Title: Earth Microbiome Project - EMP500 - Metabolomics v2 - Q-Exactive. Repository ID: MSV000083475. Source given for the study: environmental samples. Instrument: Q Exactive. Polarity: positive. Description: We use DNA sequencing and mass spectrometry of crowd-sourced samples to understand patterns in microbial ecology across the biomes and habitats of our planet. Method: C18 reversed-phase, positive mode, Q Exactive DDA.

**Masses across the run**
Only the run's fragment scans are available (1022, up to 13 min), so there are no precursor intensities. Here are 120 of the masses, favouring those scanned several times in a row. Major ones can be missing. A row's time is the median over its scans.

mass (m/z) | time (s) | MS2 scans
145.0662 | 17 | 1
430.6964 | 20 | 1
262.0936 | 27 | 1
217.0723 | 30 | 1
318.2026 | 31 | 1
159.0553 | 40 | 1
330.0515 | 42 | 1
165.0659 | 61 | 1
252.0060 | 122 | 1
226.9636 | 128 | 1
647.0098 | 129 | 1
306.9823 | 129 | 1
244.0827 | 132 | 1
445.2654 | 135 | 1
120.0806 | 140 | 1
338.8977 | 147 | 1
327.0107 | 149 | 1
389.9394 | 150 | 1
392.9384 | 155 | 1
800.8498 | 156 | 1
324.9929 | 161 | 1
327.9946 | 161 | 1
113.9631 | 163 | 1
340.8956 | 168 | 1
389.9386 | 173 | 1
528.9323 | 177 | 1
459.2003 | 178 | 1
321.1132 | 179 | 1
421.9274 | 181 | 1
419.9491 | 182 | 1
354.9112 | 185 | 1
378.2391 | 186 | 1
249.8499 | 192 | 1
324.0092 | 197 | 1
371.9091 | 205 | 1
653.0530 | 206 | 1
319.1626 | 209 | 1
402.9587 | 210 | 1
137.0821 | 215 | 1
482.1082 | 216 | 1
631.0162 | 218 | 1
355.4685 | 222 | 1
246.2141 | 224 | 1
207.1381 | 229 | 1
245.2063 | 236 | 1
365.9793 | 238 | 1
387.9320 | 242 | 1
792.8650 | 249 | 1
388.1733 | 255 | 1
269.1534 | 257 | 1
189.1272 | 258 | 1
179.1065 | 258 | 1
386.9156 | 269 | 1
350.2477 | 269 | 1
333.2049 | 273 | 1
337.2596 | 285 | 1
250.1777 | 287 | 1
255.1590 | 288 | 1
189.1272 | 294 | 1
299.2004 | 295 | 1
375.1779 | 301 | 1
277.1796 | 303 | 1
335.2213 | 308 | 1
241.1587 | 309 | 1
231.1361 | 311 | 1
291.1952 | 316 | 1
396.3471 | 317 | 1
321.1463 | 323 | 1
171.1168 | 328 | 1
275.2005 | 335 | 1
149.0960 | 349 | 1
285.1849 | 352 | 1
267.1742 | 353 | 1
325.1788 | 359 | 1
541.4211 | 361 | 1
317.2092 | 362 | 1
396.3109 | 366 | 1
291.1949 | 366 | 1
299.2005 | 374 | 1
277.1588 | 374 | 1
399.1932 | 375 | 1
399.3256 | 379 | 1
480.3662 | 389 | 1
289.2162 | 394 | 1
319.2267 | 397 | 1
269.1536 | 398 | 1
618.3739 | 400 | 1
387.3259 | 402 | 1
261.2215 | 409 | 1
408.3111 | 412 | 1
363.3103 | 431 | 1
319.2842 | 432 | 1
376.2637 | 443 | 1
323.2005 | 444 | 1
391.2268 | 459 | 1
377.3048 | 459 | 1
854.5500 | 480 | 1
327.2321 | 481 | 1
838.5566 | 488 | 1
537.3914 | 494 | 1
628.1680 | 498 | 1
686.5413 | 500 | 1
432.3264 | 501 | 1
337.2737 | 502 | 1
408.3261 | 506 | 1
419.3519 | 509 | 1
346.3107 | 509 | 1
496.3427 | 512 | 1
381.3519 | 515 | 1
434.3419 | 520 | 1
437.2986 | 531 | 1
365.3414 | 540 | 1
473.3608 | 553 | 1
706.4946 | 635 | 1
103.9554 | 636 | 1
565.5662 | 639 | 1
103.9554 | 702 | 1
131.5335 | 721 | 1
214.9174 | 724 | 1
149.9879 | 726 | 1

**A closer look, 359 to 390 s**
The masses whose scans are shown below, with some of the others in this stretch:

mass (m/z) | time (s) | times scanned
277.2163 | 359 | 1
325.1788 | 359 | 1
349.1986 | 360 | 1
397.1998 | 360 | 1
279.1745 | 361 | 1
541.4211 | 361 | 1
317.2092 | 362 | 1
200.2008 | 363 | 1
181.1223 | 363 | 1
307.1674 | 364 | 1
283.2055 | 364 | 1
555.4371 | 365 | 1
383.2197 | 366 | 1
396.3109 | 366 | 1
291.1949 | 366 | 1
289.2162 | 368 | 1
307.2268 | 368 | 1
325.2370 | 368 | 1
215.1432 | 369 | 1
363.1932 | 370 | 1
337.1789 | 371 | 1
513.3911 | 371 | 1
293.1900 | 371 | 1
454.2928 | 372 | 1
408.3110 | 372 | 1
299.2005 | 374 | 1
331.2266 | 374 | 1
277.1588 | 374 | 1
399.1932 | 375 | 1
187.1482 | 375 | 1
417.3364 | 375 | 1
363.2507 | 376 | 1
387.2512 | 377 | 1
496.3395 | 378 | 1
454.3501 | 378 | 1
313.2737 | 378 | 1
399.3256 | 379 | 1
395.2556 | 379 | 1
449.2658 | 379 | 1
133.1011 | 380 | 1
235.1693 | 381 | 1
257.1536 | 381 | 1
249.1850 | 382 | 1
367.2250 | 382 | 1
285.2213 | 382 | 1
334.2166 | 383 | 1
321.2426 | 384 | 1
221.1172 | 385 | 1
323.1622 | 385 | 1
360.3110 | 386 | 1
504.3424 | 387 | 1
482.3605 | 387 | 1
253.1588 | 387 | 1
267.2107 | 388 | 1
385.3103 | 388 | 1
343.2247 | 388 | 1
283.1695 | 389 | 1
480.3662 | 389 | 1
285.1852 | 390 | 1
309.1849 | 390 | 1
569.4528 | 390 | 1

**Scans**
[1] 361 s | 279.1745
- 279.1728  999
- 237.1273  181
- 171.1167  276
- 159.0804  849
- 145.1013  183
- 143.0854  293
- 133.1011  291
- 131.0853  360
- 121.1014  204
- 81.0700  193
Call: Composition C20H23O+; not identified further. Estimated probability 0.99.
Fragment ions: 81.0700 C6H9+; 121.1014 C9H13+; 131.0853 C10H11+; 133.1011 C10H13+; 143.0854 C11H11+; 145.1013 C11H13+; 159.0804 C11H11O+; 171.1167 C13H15+; 237.1273 C17H17O+ (loss of C3H6); 279.1728 C20H23O+ precursor

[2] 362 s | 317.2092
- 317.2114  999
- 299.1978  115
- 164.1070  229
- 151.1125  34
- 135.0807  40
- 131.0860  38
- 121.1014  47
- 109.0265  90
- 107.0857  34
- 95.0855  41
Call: Precursor loses H2O to 299.1978. Low-mass fragments fit 135.0807 C9H11O+, 121.1014 C9H13+, 107.0857 C8H11+, 95.0855 C7H11+.

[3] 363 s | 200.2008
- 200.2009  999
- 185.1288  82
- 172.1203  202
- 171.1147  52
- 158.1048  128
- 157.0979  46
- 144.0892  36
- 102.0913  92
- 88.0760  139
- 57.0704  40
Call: Tentative composition C12H26NO+.

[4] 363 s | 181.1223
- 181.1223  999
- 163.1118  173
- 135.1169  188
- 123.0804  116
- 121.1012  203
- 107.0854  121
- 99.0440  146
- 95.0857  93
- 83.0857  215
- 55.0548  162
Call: Ion C11H17O2+, likely [M+H]+ of C11H16O2; structure open. This scan alone may not settle the call. Estimated probability 0.79.
Fragment ions: 55.0548 C4H7+; 83.0857 C6H11+ (loss of C5H6O2); 95.0857 C7H11+ (loss of C4H6O2); 99.0440 C5H7O2+ (loss of C6H10); 107.0854 C8H11+ (loss of C3H6O2); 121.1012 C9H13+ (loss of C2H4O2); 123.0804 C8H11O+ (loss of C3H6O); 135.1169 C10H15+ (loss of CH2O2); 163.1118 C11H15O+ (loss of H2O); 181.1223 C11H17O2+ precursor

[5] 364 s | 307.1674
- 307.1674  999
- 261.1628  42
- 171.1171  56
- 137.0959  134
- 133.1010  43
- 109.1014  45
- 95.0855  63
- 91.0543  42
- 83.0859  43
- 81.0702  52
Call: Precursor loses CH2O2 to 261.1628. Low-mass fragments fit 171.1171 C13H15+, 137.0959 C9H13O+, 133.1010 C10H13+, 109.1014 C8H13+, 95.0855 C7H11+, 91.0543 C7H7+, 83.0859 C6H11+, 81.0702 C6H9+.

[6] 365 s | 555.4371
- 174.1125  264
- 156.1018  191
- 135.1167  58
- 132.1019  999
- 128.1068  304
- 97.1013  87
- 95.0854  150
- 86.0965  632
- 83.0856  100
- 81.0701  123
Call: Tentative composition C31H59N2O6+. Estimated probability 0.65.
Fragment ions: 81.0701 C6H9+; 83.0856 C6H11+; 86.0965 C5H12N+; 95.0854 C7H11+; 97.1013 C7H13+; 128.1068 C7H14NO+; 132.1019 C6H14NO2+; 135.1167 C10H15+; 156.1018 C8H14NO2+; 174.1125 C8H16NO3+

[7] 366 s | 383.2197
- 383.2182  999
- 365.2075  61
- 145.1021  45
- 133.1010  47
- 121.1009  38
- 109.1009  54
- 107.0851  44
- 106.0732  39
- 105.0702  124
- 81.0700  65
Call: Elutes with scan 4, and the two masses fit one molecule, C11H16O2, as [M+H]+ there and [2M+Na]+ here. The ion is then C22H32NaO4+.
Fragment ions: 81.0700 C6H9+; 105.0702 C8H9+; 107.0851 C8H11+; 109.1009 C8H13+; 121.1009 C9H13+; 133.1010 C10H13+; 145.1021 C11H13+; 383.2182 C22H32NaO4+ precursor

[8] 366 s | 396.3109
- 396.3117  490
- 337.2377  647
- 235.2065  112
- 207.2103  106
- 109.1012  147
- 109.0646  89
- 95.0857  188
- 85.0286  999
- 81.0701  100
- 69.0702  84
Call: [M+H]+ of CAR 16:2, C23H41NO4 (rule-based lipid annotation).
Fragment ions: 69.0702 C5H9+; 81.0701 C6H9+; 85.0286 C4H5O2+; 95.0857 C7H11+; 109.0646 C7H9O+; 109.1012 C8H13+; 207.2103 C15H27+; 235.2065 C16H27O+; 337.2377 C20H33O4+ (loss of C3H9N); 396.3117 C23H42NO4+ precursor

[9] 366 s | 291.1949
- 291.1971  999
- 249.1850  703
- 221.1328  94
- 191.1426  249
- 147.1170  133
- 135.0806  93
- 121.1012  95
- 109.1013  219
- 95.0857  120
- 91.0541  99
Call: Precursor loses C2H2O to 249.1850. Low-mass fragments fit 147.1170 C11H15+, 135.0806 C9H11O+, 121.1012 C9H13+, 109.1013 C8H13+, 95.0857 C7H11+, 91.0541 C7H7+.

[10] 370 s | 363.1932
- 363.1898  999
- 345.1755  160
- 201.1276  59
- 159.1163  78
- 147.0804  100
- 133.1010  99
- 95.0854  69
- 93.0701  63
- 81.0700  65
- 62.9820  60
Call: Low-mass fragments fit 133.1010 C10H13+, 95.0854 C7H11+, 93.0701 C7H9+, 81.0700 C6H9+.

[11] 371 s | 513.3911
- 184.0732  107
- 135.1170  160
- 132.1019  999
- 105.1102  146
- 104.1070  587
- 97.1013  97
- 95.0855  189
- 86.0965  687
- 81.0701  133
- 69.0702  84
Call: Candidate ion formulas, none certain: C28H53N2O6+ 0.17. Low-mass fragments fit 135.1170 C10H15+, 132.1019 C6H14NO2+, 104.1070 C5H14NO+, 97.1013 C7H13+, 95.0855 C7H11+, 86.0965 C5H12N+, 81.0701 C6H9+, 69.0702 C5H9+.

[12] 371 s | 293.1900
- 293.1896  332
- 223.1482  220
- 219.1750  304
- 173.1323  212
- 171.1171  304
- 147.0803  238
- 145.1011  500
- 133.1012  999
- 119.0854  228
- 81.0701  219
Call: Tentative composition C21H25O+. Estimated probability 0.84.
Fragment ions: 81.0701 C6H9+; 119.0854 C9H11+; 133.1012 C10H13+; 145.1011 C11H13+; 147.0803 C10H11O+; 171.1171 C13H15+; 173.1323 C13H17+; 223.1482 C17H19+ (loss of C4H6O); 293.1896 C21H25O+ precursor

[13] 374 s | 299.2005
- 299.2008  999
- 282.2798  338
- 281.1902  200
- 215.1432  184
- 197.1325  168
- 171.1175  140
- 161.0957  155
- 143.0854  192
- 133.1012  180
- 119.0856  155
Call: Composition C20H27O2+; not identified further. Estimated probability 1.00.
Fragment ions: 119.0856 C9H11+; 133.1012 C10H13+; 143.0854 C11H11+; 161.0957 C11H13O+; 171.1175 C13H15+; 197.1325 C15H17+; 215.1432 C15H19O+ (loss of C5H8O); 281.1902 C20H25O+ (loss of H2O); 299.2008 C20H27O2+ precursor

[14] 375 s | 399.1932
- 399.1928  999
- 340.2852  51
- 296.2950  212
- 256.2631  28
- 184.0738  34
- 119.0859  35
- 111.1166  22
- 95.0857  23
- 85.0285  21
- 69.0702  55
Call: Tentative composition C25H28NaO3+. This ion alone may not settle the call.

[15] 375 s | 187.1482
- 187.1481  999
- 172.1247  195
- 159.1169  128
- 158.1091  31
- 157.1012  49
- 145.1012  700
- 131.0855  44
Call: Composition C14H19+; not identified further. Estimated probability 1.00.
Fragment ions: 131.0855 C10H11+ (loss of C4H8); 145.1012 C11H13+ (loss of C3H6); 157.1012 C12H13+ (loss of C2H6); 159.1169 C12H15+ (loss of C2H4); 172.1247 C13H16+•; 187.1481 C14H19+ precursor

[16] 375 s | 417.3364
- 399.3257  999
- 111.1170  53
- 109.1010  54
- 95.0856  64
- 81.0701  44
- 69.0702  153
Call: Ion C27H45O3+, likely [M+H]+ of C27H44O3; structure open. Estimated probability 0.82. Class: Steroids and steroid derivatives.
Structure candidates for C27H44O3 [M+H]+, most likely first: 7-keto-25-hydroxycholesterol, CC(CCCC(C)(C)O)C1CCC2C3C(=O)C=C4CC(O)CCC4(C)C3CCC12C 18%; CC(C)CCCC(C)C1CCC2C3=CC(=O)C4CC(O)C(O)CC4(C)C3CCC21C 11%; 5-hydroxy-5a-cholestane-3,6-dione, CC(C)CCCC(C)C1CCC2C3CC(=O)C4(O)CC(=O)CCC4(C)C3CCC12C 5%; CC(C)C(O)CCC(C)C1CC(=O)C2=C3CCC4CC(O)CCC4(C)C3CCC21C 5%; CC(CCCC(C)(C)O)C1CC(=O)C2=C3CCC4CC(O)CCC4(C)C3CCC21C 4%; something else 57%
Fragment ions: 69.0702 C5H9+; 81.0701 C6H9+; 95.0856 C7H11+; 109.1010 C8H13+; 111.1170 C8H15+; 399.3257 C27H43O2+ (loss of H2O)

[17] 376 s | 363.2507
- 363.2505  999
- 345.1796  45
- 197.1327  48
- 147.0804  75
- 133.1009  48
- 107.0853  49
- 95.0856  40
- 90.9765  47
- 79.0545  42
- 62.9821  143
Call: Tentative composition C20H36NaO4+. This scan alone may not settle the call. Estimated probability 0.74.
Fragment ions: 79.0545 C6H7+; 95.0856 C7H11+; 107.0853 C8H11+; 133.1009 C10H13+; 147.0804 C10H11O+; 197.1327 C15H17+; 363.2505 C20H36NaO4+ precursor

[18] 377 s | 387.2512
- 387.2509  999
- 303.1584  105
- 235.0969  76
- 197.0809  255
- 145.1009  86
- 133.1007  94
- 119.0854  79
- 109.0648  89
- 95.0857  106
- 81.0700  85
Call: Tentative composition C22H36NaO4+. Estimated probability 0.66.
Fragment ions: 81.0700 C6H9+; 95.0857 C7H11+; 109.0648 C7H9O+; 119.0854 C9H11+; 133.1007 C10H13+; 145.1009 C11H13+; 197.0809 C10H13O4+; 387.2509 C22H36NaO4+ precursor

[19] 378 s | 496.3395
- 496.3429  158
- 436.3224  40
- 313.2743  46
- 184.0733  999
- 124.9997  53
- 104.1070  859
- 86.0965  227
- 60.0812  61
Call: [M+H]+ of LPC 16:0, C24H50NO7P (rule-based lipid annotation).
Fragment ions: 60.0812 C3H10N+; 86.0965 C5H12N+; 104.1070 C5H14NO+; 124.9997 C2H6O4P+; 184.0733 C5H15NO4P+; 313.2743 C19H37O3+; 496.3429 C24H51NO7P+ precursor

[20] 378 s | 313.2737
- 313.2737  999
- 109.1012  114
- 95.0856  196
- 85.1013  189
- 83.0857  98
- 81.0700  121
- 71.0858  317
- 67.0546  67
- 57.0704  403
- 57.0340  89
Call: Composition C19H37O3+; not identified further. Estimated probability 1.00. Class: Glycerolipids.
Fragment ions: 57.0340 C3H5O+; 57.0704 C4H9+; 67.0546 C5H7+; 71.0858 C5H11+; 81.0700 C6H9+; 83.0857 C6H11+; 85.1013 C6H13+; 95.0856 C7H11+; 109.1012 C8H13+; 313.2737 C19H37O3+ precursor

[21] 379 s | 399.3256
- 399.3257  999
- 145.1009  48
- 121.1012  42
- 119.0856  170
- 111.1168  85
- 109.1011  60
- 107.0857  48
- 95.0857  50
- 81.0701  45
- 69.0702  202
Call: Appears at about the same time as scan 16, and the two masses fit one molecule, C27H44O3, as [M+H]+ there and [M+H-H2O]+ here. So this ion is probably C27H43O2+.
Fragment ions: 69.0702 C5H9+; 81.0701 C6H9+; 95.0857 C7H11+; 107.0857 C8H11+; 109.1011 C8H13+; 111.1168 C8H15+; 119.0856 C9H11+; 121.1012 C9H13+; 145.1009 C11H13+; 399.3257 C27H43O2+ precursor

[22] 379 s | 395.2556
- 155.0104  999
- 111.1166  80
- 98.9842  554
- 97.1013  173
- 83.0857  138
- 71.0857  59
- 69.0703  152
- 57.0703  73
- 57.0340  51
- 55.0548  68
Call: Tentatively the lipid LPA O-16:1 (C19H39O6P, [M+H]+). Estimated probability 0.55.
Fragment ions: 55.0548 C4H7+; 57.0340 C3H5O+; 57.0703 C4H9+; 69.0703 C5H9+; 71.0857 C5H11+; 83.0857 C6H11+; 97.1013 C7H13+; 98.9842 H4O4P+; 111.1166 C8H15+; 155.0104 C3H8O5P+

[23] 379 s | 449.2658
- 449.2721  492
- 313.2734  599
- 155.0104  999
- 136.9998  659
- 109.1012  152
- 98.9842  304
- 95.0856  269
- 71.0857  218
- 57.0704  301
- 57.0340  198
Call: Tentative composition C27H38NaO4+. This ion alone may not settle the call. Estimated probability 0.60.
Fragment ions: 57.0340 C3H5O+; 57.0704 C4H9+; 71.0857 C5H11+; 95.0856 C7H11+; 109.1012 C8H13+

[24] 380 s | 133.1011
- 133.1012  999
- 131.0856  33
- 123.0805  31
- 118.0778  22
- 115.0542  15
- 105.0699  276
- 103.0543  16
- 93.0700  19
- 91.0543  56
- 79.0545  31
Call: Composition C10H13+; not identified further. Estimated probability 1.00.
Fragment ions: 79.0545 C6H7+ (loss of C4H6); 91.0543 C7H7+ (loss of C3H6); 93.0700 C7H9+ (loss of C3H4); 103.0543 C8H7+ (loss of C2H6); 105.0699 C8H9+ (loss of C2H4); 133.1012 C10H13+ precursor

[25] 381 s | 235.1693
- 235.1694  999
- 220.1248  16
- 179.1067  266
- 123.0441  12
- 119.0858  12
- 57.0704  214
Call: Likely 3,5-Ditert-butyl-4-hydroxybenzaldehyde, CC(C)(C)c1cc(C=O)cc(C(C)(C)C)c1O (C15H22O2, [M+H]+). Estimated probability 0.88.
Structure candidates for C15H22O2 [M+H]+, most likely first: 3,5-Ditert-butyl-4-hydroxybenzaldehyde, CC(C)(C)c1cc(C=O)cc(C(C)(C)C)c1O 88%; 3,5-Di-tert-butylsalicylaldehyde, CC(C)(C)c1cc(C=O)c(O)c(C(C)(C)C)c1 6%; something else 6%
Fragment ions: 57.0704 C4H9+; 119.0858 C9H11+; 123.0441 C7H7O2+; 179.1067 C11H15O2+ (loss of C4H8); 235.1694 C15H23O2+ precursor

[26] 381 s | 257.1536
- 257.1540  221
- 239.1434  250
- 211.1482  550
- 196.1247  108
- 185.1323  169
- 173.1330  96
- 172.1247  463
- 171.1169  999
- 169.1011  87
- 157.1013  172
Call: Composition C17H21O2+; not identified further. Estimated probability 1.00.
Fragment ions: 157.1013 C12H13+; 169.1011 C13H13+ (loss of C4H8O2); 171.1169 C13H15+ (loss of C4H6O2); 172.1247 C13H16+•; 173.1330 C13H17+ (loss of C4H4O2); 185.1323 C14H17+ (loss of C3H4O2); 196.1247 C15H16+•; 211.1482 C16H19+ (loss of CH2O2); 239.1434 C17H19O+ (loss of H2O); 257.1540 C17H21O2+ precursor

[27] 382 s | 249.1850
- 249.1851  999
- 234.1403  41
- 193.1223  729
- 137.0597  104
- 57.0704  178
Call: Likely 3',5'-Bis(tert-butyl)-4'-hydroxyacetophenone, CC(=O)c1cc(C(C)(C)C)c(O)c(C(C)(C)C)c1 (C16H24O2, [M+H]+). Estimated probability 0.76.
Structure candidates for C16H24O2 [M+H]+, most likely first: 3',5'-Bis(tert-butyl)-4'-hydroxyacetophenone, CC(=O)c1cc(C(C)(C)C)c(O)c(C(C)(C)C)c1 76%; 1-(3,5-ditert-butyl-2-hydroxyphenyl)ethanone, CC(=O)c1cc(C(C)(C)C)cc(C(C)(C)C)c1O 3%; 7-tert-butyl-2,2,8-trimethyl-3,4-dihydrochromen-6-ol, Cc1c2c(cc(O)c1C(C)(C)C)CCC(C)(C)O2 3%; something else 18%
Fragment ions: 57.0704 C4H9+; 137.0597 C8H9O2+; 193.1223 C12H17O2+ (loss of C4H8); 249.1851 C16H25O2+ precursor

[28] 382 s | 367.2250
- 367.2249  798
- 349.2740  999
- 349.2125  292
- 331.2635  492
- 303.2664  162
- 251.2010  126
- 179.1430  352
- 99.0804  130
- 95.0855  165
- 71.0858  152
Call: Low-mass fragments fit 99.0804 C6H11O+, 95.0855 C7H11+, 71.0858 C5H11+.

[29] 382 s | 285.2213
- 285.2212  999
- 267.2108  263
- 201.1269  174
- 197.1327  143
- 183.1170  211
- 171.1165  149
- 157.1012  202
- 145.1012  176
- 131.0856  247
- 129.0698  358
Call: Composition C20H29O+; not identified further. Estimated probability 1.00.
Fragment ions: 129.0698 C10H9+; 131.0856 C10H11+; 145.1012 C11H13+; 157.1012 C12H13+; 171.1165 C13H15+; 183.1170 C14H15+; 197.1327 C15H17+ (loss of C5H12O); 201.1269 C14H17O+ (loss of C6H12); 267.2108 C20H27+ (loss of H2O); 285.2212 C20H29O+ precursor

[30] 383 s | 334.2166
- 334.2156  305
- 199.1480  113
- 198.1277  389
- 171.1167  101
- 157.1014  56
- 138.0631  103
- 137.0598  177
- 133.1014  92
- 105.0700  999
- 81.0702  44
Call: Composition C23H28NO+; not identified further. Estimated probability 0.99.
Fragment ions: 81.0702 C6H9+; 105.0700 C8H9+; 133.1014 C10H13+; 157.1014 C12H13+; 171.1167 C13H15+; 198.1277 C14H16N+; 199.1480 C15H19+; 334.2156 C23H28NO+ precursor

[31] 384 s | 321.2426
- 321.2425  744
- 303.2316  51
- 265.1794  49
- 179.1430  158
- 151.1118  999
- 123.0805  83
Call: Composition C20H33O3+; not identified further. Estimated probability 1.00.
Fragment ions: 123.0805 C8H11O+; 151.1118 C10H15O+; 179.1430 C12H19O+; 265.1794 C16H25O3+ (loss of C4H8); 303.2316 C20H31O2+ (loss of H2O); 321.2425 C20H33O3+ precursor

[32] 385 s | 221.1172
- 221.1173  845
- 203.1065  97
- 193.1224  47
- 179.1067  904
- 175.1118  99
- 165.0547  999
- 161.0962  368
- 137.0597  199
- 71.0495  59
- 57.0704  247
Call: Ion C13H17O3+, likely [M+H]+ of C13H16O3; structure open. Estimated probability 0.79.
Fragment ions: 57.0704 C4H9+; 71.0495 C4H7O+; 137.0597 C8H9O2+ (loss of C5H8O); 161.0962 C11H13O+ (loss of C2H4O2); 165.0547 C9H9O3+ (loss of C4H8); 175.1118 C12H15O+ (loss of CH2O2); 179.1067 C11H15O2+ (loss of C2H2O); 193.1224 C12H17O2+ (loss of CO); 203.1065 C13H15O2+ (loss of H2O); 221.1173 C13H17O3+ precursor

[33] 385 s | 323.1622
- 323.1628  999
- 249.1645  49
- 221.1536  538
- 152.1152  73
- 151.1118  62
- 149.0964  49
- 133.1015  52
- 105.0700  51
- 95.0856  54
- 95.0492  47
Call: Tentative composition C19H24NaO3+. This ion alone may not settle the call. Estimated probability 0.89.
Fragment ions: 95.0492 C6H7O+; 95.0856 C7H11+; 105.0700 C8H9+; 133.1015 C10H13+; 149.0964 C10H13O+; 151.1118 C10H15O+; 221.1536 C14H21O2+; 249.1645 C19H21+; 323.1628 C19H24NaO3+ precursor

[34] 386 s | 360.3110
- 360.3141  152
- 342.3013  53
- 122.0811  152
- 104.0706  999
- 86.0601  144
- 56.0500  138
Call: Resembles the [M+H]+ spectrum of GABA-C16:0 (CCCCCCCCCCCCCCCC(=O)NCCCC(=O)O, m/z 342.3003); the precursor differs by +H2O. (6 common, 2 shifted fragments) That gives C20H42NO4+. The scaffold is a hypothesis.
Fragment ions: 86.0601 C4H8NO+; 104.0706 C4H10NO2+; 122.0811 C4H12NO3+; 360.3141 C20H42NO4+ precursor

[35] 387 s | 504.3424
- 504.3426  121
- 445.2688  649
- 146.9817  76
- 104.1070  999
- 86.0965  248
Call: Tentatively the lipid LPC O-16:0 (C24H52NO6P, [M+Na]+). Estimated probability 0.64.
Fragment ions: 86.0965 C5H12N+; 104.1070 C5H14NO+; 146.9817 C2H5NaO4P+; 445.2688 C21H43NaO6P+ (loss of C3H9N); 504.3426 C24H52NNaO6P+ precursor

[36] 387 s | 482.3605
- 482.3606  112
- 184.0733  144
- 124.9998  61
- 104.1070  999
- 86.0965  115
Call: Elutes with scan 35, and together they fit one molecule, C24H52NO6P, as [M+Na]+ there and [M+H]+ here. Lipid LPC O-16:0 (C24H52NO6P, [M+H]+), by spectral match. Class: ether lysophosphatidylcholine.
Fragment ions: 86.0965 C5H12N+; 104.1070 C5H14NO+; 124.9998 C2H6O4P+; 184.0733 C5H15NO4P+; 482.3606 C24H53NO6P+ precursor

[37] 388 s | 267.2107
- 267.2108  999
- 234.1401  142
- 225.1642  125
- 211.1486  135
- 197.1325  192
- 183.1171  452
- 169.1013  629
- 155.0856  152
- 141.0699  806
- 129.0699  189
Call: Composition C20H27+; not identified further. Estimated probability 0.98.
Fragment ions: 129.0699 C10H9+; 141.0699 C11H9+; 155.0856 C12H11+; 169.1013 C13H13+ (loss of C7H14); 183.1171 C14H15+ (loss of C6H12); 197.1325 C15H17+ (loss of C5H10); 211.1486 C16H19+ (loss of C4H8); 225.1642 C17H21+ (loss of C3H6); 267.2108 C20H27+ precursor

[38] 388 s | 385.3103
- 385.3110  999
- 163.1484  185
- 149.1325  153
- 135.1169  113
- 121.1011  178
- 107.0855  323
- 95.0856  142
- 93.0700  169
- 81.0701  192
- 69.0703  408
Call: Composition C26H41O2+; not identified further. Estimated probability 1.00.
Fragment ions: 69.0703 C5H9+; 81.0701 C6H9+; 93.0700 C7H9+; 95.0856 C7H11+; 107.0855 C8H11+; 121.1011 C9H13+; 135.1169 C10H15+; 149.1325 C11H17+; 163.1484 C12H19+; 385.3110 C26H41O2+ precursor

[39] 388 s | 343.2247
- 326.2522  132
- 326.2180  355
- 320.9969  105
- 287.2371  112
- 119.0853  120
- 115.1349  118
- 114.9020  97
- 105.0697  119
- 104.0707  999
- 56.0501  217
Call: Composition C20H32NaO3+; not identified further. This scan alone may not settle the call. Some main peaks are unassigned, so the spectrum may be mixed.

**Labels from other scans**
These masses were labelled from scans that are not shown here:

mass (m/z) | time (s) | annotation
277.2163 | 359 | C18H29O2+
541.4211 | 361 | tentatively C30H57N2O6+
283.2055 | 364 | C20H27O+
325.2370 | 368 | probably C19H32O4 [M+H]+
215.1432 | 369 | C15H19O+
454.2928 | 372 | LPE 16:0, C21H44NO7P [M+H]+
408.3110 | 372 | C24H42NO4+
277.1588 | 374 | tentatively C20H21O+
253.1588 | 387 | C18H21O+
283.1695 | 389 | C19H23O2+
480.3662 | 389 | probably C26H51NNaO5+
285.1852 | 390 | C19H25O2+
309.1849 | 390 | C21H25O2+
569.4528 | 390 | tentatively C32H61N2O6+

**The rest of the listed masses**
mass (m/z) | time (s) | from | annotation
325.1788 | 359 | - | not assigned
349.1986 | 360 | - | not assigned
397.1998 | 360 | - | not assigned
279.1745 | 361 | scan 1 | C20H23O+
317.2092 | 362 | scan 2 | not assigned
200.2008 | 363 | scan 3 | tentatively C12H26NO+
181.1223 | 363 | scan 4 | probably C11H16O2 [M+H]+
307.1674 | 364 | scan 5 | not assigned
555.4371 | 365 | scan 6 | tentatively C31H59N2O6+
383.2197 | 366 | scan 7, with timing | probably [2M+Na]+ of the molecule that gives 181.1223 (C11H16O2)
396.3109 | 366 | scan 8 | CAR 16:2, C23H41NO4 [M+H]+
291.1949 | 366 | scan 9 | not assigned
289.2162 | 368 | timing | probably [M+H-2H2O]+ of the molecule that gives 325.2370 (C19H32O4)
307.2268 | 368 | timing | probably [M+H-H2O]+ of the molecule that gives 325.2370 (C19H32O4)
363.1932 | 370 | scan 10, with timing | probably [M+K]+ of the molecule that gives 325.2370 (C19H32O4)
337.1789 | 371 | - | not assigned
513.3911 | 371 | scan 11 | not assigned
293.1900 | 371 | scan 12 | tentatively C21H25O+
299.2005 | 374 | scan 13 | C20H27O2+
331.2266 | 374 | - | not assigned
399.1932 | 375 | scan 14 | tentatively C25H28NaO3+
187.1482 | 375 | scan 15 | C14H19+
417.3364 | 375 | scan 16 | probably C27H44O3 [M+H]+
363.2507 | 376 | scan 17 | tentatively C20H36NaO4+
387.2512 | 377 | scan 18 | tentatively C22H36NaO4+
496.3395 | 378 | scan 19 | LPC 16:0, C24H50NO7P [M+H]+
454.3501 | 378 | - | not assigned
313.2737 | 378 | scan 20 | C19H37O3+
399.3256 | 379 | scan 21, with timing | probably [M+H-H2O]+ of the molecule that gives 417.3364 (C27H44O3)
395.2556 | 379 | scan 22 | tentatively LPA O-16:1, C19H39O6P [M+H]+
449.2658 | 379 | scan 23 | tentatively C27H38NaO4+
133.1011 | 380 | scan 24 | C10H13+
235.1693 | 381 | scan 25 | likely 3,5-Ditert-butyl-4-hydroxybenzaldehyde, C15H22O2 [M+H]+, usually a lab contaminant
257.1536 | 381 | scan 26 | C17H21O2+
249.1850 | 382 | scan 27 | likely 3',5'-Bis(tert-butyl)-4'-hydroxyacetophenone, C16H24O2 [M+H]+, usually a lab contaminant
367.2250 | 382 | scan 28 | not assigned
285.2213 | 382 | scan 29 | C20H29O+
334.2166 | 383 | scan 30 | C23H28NO+
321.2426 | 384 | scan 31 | C20H33O3+
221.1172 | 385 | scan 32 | probably C13H16O3 [M+H]+
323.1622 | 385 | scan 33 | tentatively C19H24NaO3+
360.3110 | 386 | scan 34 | C20H42NO4+
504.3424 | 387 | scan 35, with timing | probably [M+Na]+ of the molecule that gives 482.3605 (putatively LPC O-16:0)
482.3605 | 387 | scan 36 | putatively LPC O-16:0, C24H52NO6P [M+H]+
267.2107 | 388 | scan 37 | C20H27+
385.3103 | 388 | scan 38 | C26H41O2+
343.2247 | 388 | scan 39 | probably C20H32NaO3+ (the spectrum may be mixed)

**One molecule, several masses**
- At 363 s, 2 masses probably come from one molecule, C11H16O2: 181.1223 [M+H]+ and 383.2197 [2M+Na]+.
- At 368 s, 4 masses probably come from one molecule, C19H32O4: 325.2370 [M+H]+, 363.1932 [M+K]+, 307.2268 [M+H-H2O]+ and 289.2162 [M+H-2H2O]+.
- At 375 s, 2 masses probably come from one molecule, C27H44O3: 417.3364 [M+H]+ and 399.3256 [M+H-H2O]+.
- At 387 s, 2 masses probably come from one molecule, putatively LPC O-16:0 (C24H52NO6P): 482.3605 [M+H]+ and 504.3424 [M+Na]+.